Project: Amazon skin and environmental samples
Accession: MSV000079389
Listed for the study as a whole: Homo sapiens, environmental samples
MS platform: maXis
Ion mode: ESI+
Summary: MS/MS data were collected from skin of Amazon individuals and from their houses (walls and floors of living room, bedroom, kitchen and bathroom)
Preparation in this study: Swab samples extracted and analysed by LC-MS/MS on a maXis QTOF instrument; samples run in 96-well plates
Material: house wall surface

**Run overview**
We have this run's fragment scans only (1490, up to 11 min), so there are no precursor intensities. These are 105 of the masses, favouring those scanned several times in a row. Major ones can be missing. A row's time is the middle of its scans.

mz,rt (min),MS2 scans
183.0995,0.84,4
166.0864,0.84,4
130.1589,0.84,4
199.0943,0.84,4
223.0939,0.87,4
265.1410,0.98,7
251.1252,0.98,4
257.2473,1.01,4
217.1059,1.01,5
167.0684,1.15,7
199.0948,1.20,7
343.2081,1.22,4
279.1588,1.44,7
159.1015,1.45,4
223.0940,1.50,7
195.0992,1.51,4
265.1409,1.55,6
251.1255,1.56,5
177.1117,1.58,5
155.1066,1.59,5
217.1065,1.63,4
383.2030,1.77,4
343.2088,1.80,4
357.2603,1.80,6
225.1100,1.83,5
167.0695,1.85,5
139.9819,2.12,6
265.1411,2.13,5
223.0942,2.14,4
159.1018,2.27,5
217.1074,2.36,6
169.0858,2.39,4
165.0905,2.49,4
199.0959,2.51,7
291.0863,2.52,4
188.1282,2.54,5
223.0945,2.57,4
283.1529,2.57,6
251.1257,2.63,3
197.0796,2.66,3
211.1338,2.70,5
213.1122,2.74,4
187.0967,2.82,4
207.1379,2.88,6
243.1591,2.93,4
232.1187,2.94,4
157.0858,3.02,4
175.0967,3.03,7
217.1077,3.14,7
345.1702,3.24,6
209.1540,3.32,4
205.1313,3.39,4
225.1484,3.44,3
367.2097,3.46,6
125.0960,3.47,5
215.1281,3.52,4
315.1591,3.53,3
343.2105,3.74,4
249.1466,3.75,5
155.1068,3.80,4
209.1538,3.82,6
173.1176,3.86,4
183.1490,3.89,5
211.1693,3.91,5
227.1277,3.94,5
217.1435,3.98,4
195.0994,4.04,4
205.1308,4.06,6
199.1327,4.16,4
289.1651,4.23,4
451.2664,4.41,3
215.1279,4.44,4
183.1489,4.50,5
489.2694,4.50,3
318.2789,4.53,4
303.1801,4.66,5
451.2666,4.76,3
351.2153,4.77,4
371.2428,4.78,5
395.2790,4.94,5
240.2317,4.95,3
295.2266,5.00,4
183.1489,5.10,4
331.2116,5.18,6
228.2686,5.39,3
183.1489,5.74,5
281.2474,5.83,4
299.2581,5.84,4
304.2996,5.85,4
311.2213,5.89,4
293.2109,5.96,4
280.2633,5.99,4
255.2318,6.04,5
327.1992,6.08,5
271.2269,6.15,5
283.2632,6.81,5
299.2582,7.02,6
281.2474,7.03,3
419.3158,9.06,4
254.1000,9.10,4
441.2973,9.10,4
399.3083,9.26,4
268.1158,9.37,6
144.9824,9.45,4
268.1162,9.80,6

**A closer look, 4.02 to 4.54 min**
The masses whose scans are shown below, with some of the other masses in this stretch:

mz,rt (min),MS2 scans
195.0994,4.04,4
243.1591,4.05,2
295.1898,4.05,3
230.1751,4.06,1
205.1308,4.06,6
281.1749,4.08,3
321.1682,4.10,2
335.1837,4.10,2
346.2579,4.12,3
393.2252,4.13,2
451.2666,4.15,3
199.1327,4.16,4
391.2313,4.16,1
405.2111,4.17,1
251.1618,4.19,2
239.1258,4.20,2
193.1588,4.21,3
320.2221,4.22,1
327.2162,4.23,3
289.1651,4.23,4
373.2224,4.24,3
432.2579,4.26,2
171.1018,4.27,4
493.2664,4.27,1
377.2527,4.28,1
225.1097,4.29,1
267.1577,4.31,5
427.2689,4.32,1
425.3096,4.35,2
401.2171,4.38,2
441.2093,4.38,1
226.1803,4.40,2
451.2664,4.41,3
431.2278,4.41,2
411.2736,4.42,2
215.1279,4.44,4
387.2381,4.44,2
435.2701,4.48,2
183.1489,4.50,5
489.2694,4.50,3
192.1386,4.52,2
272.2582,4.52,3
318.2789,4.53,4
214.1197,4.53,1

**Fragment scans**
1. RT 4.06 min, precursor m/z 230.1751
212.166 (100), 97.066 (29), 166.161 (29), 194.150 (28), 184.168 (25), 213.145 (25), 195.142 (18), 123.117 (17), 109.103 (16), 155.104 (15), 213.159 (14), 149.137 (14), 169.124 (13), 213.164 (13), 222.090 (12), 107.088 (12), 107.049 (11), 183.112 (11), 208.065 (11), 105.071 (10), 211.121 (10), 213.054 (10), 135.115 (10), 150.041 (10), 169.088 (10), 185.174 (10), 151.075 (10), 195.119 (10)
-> Ion formula C12H24NO3+; adduct and structure open.

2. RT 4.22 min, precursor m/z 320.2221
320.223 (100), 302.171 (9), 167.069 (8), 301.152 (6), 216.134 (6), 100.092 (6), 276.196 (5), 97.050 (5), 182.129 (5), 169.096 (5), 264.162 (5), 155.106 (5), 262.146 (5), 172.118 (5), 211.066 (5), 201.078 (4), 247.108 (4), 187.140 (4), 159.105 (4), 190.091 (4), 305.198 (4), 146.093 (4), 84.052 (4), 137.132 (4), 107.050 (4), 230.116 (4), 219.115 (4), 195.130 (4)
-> Best ion formula, uncertain: C19H30NO3+.

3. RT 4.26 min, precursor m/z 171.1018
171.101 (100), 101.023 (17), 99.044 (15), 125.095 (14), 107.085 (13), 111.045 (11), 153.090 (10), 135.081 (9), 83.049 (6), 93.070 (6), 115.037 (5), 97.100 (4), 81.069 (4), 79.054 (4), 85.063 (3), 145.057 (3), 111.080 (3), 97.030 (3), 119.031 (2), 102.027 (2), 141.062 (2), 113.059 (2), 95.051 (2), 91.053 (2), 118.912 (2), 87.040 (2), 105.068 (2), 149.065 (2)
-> Ion formula C9H15O3+; adduct and structure open. Possibly formed in the source. (p = 1.00).
Fragment ions:
171.101: C9H15O3+ precursor
153.090: C9H13O2+ (loss of H2O)
135.081: C9H11O+ (loss of 2 H2O)
113.059: C6H9O2+ (loss of C3H6O)
111.080: C7H11O+ (loss of C2H4O2)
111.045: C6H7O2+ (loss of C3H8O)
107.085: C8H11+ (loss of CH2O2 + H2O)
101.023: C4H5O3+ (loss of C5H10)
99.044: C5H7O2+ (loss of C4H8O)
97.100: C7H13+ (loss of C2H2O3)
93.070: C7H9+ (loss of C2H6O3)
83.049: C5H7O+ (loss of C4H8O2)
79.054: C6H7+ (loss of C3H8O3)

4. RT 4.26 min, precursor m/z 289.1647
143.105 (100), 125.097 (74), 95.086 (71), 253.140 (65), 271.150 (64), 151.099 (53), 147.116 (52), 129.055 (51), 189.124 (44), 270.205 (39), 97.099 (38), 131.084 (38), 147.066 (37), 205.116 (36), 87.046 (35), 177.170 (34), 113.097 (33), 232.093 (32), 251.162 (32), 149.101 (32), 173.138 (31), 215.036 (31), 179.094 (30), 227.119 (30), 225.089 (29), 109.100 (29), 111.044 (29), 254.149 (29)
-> Best ion formula, uncertain: C14H25O6+.

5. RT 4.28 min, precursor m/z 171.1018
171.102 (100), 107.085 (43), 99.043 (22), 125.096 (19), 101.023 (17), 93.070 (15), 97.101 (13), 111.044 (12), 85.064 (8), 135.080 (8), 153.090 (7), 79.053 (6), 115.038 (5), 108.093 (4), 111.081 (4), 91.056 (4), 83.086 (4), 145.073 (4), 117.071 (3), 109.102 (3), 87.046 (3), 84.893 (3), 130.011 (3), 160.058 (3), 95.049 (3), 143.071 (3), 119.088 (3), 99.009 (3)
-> Ion formula C9H15O3+; adduct and structure open. Possibly formed in the source. (p = 1.00).
Fragment ions:
171.102: C9H15O3+ precursor
143.071: C7H11O3+ (loss of C2H4)
135.080: C9H11O+ (loss of 2 H2O)
125.096: C8H13O+ (loss of CH2O2)
115.038: C5H7O3+ (loss of C4H8)
111.081: C7H11O+ (loss of C2H4O2)
111.044: C6H7O2+ (loss of C3H8O)
109.102: C8H13+ (loss of CH2O3)
107.085: C8H11+ (loss of CH2O2 + H2O)
101.023: C4H5O3+ (loss of C5H10)
99.043: C5H7O2+ (loss of C4H8O)
99.009: C4H3O3+ (loss of C5H12)
97.101: C7H13+ (loss of C2H2O3)
95.049: C6H7O+ (loss of C3H8O2)
93.070: C7H9+ (loss of C2H6O3)
83.086: C6H11+ (loss of C3H4O3)

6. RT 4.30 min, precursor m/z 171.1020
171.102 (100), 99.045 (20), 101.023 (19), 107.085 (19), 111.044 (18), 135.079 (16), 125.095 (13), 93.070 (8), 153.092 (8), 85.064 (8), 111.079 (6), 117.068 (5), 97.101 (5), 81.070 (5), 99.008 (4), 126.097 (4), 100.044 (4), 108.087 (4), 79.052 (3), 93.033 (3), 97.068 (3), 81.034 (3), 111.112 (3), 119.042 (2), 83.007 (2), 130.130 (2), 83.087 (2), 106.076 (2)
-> Ion formula C9H15O3+; adduct and structure open. Possibly formed in the source. (p = 1.00).
Fragment ions:
171.102: C9H15O3+ precursor
125.095: C8H13O+ (loss of CH2O2)
111.044: C6H7O2+ (loss of C3H8O)
107.085: C8H11+ (loss of CH2O2 + H2O)
101.023: C4H5O3+ (loss of C5H10)
99.045: C5H7O2+ (loss of C4H8O)
99.008: C4H3O3+ (loss of C5H12)
97.101: C7H13+ (loss of C2H2O3)
93.070: C7H9+ (loss of C2H6O3)
93.033: C6H5O+
85.064: C5H9O+ (loss of C4H6O2)
83.087: C6H11+ (loss of C3H4O3)
81.070: C6H9+ (loss of C3H6O3)
81.034: C5H5O+ (loss of C4H10O2)

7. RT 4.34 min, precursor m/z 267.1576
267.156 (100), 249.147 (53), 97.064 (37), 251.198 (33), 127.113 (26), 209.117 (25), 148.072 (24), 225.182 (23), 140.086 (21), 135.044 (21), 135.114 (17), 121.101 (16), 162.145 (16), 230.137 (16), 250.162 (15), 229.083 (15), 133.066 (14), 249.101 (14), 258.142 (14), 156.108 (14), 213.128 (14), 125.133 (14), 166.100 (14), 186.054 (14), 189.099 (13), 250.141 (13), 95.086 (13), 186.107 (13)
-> Losses from the precursor: H2O to 249.147, C5H8O4 to 135.114. By mass alone: 127.113 C8H15O+, 125.133 C9H17+, 121.101 C9H13+, 95.086 C7H11+.

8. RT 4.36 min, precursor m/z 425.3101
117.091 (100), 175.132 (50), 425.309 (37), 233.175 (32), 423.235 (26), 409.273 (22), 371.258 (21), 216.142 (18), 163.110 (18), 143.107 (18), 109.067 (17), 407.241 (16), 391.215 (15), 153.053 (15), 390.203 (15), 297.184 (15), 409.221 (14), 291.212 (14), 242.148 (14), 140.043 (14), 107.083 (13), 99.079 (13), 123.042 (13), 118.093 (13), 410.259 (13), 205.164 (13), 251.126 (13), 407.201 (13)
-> [M+H]+ of C21H44O8; best candidate, uncertain: PPG (7), CC(O)COC(C)COC(C)COC(C)COC(C)COC(C)COC(C)CO.

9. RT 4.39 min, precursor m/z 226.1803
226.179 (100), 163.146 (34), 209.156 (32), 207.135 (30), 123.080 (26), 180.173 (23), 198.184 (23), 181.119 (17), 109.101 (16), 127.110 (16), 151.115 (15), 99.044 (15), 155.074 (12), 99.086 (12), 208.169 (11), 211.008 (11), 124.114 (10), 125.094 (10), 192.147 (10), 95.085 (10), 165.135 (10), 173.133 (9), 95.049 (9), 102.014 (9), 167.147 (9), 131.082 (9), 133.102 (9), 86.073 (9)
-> Ion formula C13H24NO2+; adduct and structure open.

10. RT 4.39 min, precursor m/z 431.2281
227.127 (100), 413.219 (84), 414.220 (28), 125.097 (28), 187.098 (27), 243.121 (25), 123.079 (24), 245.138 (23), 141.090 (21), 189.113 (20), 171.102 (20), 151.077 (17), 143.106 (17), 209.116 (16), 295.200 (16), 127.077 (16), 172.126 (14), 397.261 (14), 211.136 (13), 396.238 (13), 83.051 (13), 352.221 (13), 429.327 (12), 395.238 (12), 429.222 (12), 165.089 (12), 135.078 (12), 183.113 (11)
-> Best ion formula, uncertain: C21H35O9+. A better scan would help confirm this.

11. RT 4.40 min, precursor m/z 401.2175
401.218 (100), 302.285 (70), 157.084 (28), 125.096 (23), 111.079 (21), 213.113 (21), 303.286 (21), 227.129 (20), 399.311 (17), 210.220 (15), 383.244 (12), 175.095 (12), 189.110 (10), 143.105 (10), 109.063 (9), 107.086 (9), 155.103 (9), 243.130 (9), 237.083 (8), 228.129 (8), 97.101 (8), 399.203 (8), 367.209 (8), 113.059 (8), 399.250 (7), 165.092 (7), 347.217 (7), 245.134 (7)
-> Best ion formula, uncertain: C20H33O8+. A better scan would help confirm this. Some main peaks are unassigned, so the spectrum may be mixed.

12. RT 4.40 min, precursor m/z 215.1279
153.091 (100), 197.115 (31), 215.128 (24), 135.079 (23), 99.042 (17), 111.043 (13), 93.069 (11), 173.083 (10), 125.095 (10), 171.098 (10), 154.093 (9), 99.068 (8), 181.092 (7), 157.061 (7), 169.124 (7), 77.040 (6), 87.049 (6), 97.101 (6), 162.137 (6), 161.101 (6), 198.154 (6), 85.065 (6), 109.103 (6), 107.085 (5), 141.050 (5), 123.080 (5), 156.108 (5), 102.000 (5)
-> C11H19O4+; most likely C11H18O4 as [M+H]+. No structure assigned. (p = 0.77).
Fragment ions:
215.128: C11H19O4+ precursor
153.091: C9H13O2+ (loss of C2H6O2)
123.080: C8H11O+ (loss of C3H8O3)
111.043: C6H7O2+
107.085: C8H11+
97.101: C7H13+
93.069: C7H9+
85.065: C5H9O+

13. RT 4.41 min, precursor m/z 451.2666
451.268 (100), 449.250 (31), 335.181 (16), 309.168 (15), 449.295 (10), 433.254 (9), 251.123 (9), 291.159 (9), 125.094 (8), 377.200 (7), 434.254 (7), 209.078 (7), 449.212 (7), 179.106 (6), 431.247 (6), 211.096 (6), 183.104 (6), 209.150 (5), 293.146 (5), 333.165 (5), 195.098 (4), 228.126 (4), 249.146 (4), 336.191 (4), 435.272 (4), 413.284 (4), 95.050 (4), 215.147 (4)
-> Losses from the precursor: H2O to 433.254. By mass alone: 95.050 C6H7O+. Candidate ion formulas, none certain: C20H39N2O9+ 0.10.

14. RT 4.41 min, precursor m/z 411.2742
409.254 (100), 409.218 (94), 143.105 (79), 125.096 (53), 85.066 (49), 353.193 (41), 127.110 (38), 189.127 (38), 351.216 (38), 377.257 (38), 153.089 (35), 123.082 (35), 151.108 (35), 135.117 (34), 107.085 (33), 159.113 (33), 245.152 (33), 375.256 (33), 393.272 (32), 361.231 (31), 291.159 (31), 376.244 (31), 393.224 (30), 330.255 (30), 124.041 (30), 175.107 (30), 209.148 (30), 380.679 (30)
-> Best ion formula, uncertain: C23H39O6+. A better scan would help confirm this. Some main peaks are unassigned, so the spectrum may be mixed.

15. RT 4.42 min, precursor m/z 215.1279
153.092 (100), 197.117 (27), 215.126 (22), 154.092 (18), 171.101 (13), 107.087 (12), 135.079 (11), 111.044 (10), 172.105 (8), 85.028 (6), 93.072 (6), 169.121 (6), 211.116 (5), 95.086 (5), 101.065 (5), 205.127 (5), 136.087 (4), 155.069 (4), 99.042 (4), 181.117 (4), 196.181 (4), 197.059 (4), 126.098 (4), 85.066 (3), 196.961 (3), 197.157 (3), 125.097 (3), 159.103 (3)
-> C11H19O4+; most likely C11H18O4 as [M+H]+. No structure assigned. (p = 0.81).
Fragment ions:
215.126: C11H19O4+ precursor
197.117: C11H17O3+ (loss of H2O)
171.101: C9H15O3+ (loss of C2H4O)
155.069: C8H11O3+ (loss of C3H8O)
153.092: C9H13O2+ (loss of C2H6O2)
111.044: C6H7O2+
95.086: C7H11+
85.028: C4H5O2+

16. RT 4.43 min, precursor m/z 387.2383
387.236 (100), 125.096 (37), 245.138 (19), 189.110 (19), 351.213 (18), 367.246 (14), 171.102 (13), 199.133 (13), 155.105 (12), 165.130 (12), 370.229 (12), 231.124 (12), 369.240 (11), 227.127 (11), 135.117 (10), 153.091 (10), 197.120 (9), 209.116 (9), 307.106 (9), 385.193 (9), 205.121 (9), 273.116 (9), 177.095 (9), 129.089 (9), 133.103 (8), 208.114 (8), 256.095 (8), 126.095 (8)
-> Best ion formula, uncertain: C20H35O7+.

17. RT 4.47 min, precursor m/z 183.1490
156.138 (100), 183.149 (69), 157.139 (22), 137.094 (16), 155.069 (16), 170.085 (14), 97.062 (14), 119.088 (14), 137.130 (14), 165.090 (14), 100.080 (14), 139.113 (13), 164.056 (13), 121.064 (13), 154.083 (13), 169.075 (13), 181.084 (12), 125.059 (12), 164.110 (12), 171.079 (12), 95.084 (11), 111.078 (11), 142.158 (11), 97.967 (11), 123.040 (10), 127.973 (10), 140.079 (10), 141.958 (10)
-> Best ion formula, uncertain: C10H19N2O+. A better scan would help confirm this. Some main peaks are unassigned, so the spectrum may be mixed.

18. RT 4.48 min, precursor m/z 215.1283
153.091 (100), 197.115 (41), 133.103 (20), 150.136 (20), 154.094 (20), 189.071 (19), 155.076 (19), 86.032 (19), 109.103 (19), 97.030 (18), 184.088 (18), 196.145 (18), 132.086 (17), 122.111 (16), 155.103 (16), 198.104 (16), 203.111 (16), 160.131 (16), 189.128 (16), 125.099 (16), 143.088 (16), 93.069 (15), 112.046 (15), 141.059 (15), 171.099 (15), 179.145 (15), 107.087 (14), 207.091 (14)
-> Best ion formula, uncertain: C11H19O4+. Some main peaks are unassigned, so the spectrum may be mixed.

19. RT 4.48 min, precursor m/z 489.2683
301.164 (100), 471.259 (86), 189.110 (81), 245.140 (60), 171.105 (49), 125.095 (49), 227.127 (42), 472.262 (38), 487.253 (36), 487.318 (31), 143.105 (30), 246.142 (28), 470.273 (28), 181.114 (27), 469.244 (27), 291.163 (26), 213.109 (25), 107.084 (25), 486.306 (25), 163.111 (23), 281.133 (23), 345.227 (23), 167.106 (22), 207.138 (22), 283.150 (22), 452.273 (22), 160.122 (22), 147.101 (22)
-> Best ion formula, uncertain: C24H41O10+. A better scan would help confirm this.

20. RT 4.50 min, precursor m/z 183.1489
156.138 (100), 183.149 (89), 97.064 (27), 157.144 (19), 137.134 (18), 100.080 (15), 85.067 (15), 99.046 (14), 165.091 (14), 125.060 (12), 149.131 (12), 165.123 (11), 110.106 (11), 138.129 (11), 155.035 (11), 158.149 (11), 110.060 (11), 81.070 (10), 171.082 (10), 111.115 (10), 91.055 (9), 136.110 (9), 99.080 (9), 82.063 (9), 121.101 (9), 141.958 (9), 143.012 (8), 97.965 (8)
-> Best ion formula, uncertain: C10H19N2O+.

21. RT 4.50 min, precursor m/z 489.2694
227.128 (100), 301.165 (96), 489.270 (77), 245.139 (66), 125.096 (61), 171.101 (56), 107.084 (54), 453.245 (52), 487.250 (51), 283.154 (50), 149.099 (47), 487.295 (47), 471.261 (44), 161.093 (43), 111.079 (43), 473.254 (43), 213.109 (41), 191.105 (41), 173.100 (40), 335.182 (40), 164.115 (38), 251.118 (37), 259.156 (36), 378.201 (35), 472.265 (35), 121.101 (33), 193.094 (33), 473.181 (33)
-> Best ion formula, uncertain: C24H41O10+. A better scan would help confirm this.

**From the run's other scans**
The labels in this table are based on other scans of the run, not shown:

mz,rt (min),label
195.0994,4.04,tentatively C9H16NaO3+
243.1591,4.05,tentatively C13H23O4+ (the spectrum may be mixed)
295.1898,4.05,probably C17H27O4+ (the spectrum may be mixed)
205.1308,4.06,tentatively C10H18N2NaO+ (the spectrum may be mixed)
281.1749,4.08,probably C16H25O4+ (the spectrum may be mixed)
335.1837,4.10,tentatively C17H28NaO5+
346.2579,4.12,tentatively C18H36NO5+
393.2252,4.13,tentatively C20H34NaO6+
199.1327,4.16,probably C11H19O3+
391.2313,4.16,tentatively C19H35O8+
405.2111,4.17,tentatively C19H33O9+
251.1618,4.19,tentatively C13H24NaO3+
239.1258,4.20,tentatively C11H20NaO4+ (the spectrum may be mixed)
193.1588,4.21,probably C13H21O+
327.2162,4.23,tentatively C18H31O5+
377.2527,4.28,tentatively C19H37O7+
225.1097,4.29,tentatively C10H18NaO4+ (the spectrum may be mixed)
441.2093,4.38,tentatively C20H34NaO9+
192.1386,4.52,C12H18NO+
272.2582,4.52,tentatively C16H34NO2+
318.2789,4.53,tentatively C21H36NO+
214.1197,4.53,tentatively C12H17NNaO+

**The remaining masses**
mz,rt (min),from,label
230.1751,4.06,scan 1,probably C12H24NO3+
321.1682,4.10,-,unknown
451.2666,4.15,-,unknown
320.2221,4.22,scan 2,tentatively C19H30NO3+
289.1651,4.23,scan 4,tentatively C14H25O6+
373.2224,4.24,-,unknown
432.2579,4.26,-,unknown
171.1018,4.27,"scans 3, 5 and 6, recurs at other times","C9H15O3+ (perhaps background, or a peak's tail)"
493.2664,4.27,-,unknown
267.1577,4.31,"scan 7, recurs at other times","unknown (perhaps background, or a peak's tail)"
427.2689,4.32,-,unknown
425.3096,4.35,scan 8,"tentatively PPG (7), C21H44O8 [M+H]+, usually a lab contaminant"
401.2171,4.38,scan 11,tentatively C20H33O8+ (the spectrum may be mixed)
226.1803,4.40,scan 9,probably C13H24NO2+
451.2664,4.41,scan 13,unknown
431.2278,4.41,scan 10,tentatively C21H35O9+
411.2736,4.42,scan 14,tentatively C23H39O6+ (the spectrum may be mixed)
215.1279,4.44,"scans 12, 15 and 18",probably C11H18O4 [M+H]+
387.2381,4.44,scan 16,tentatively C20H35O7+
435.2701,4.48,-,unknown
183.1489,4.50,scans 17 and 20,tentatively C10H19N2O+ (the spectrum may be mixed)
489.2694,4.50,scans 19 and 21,tentatively C24H41O10+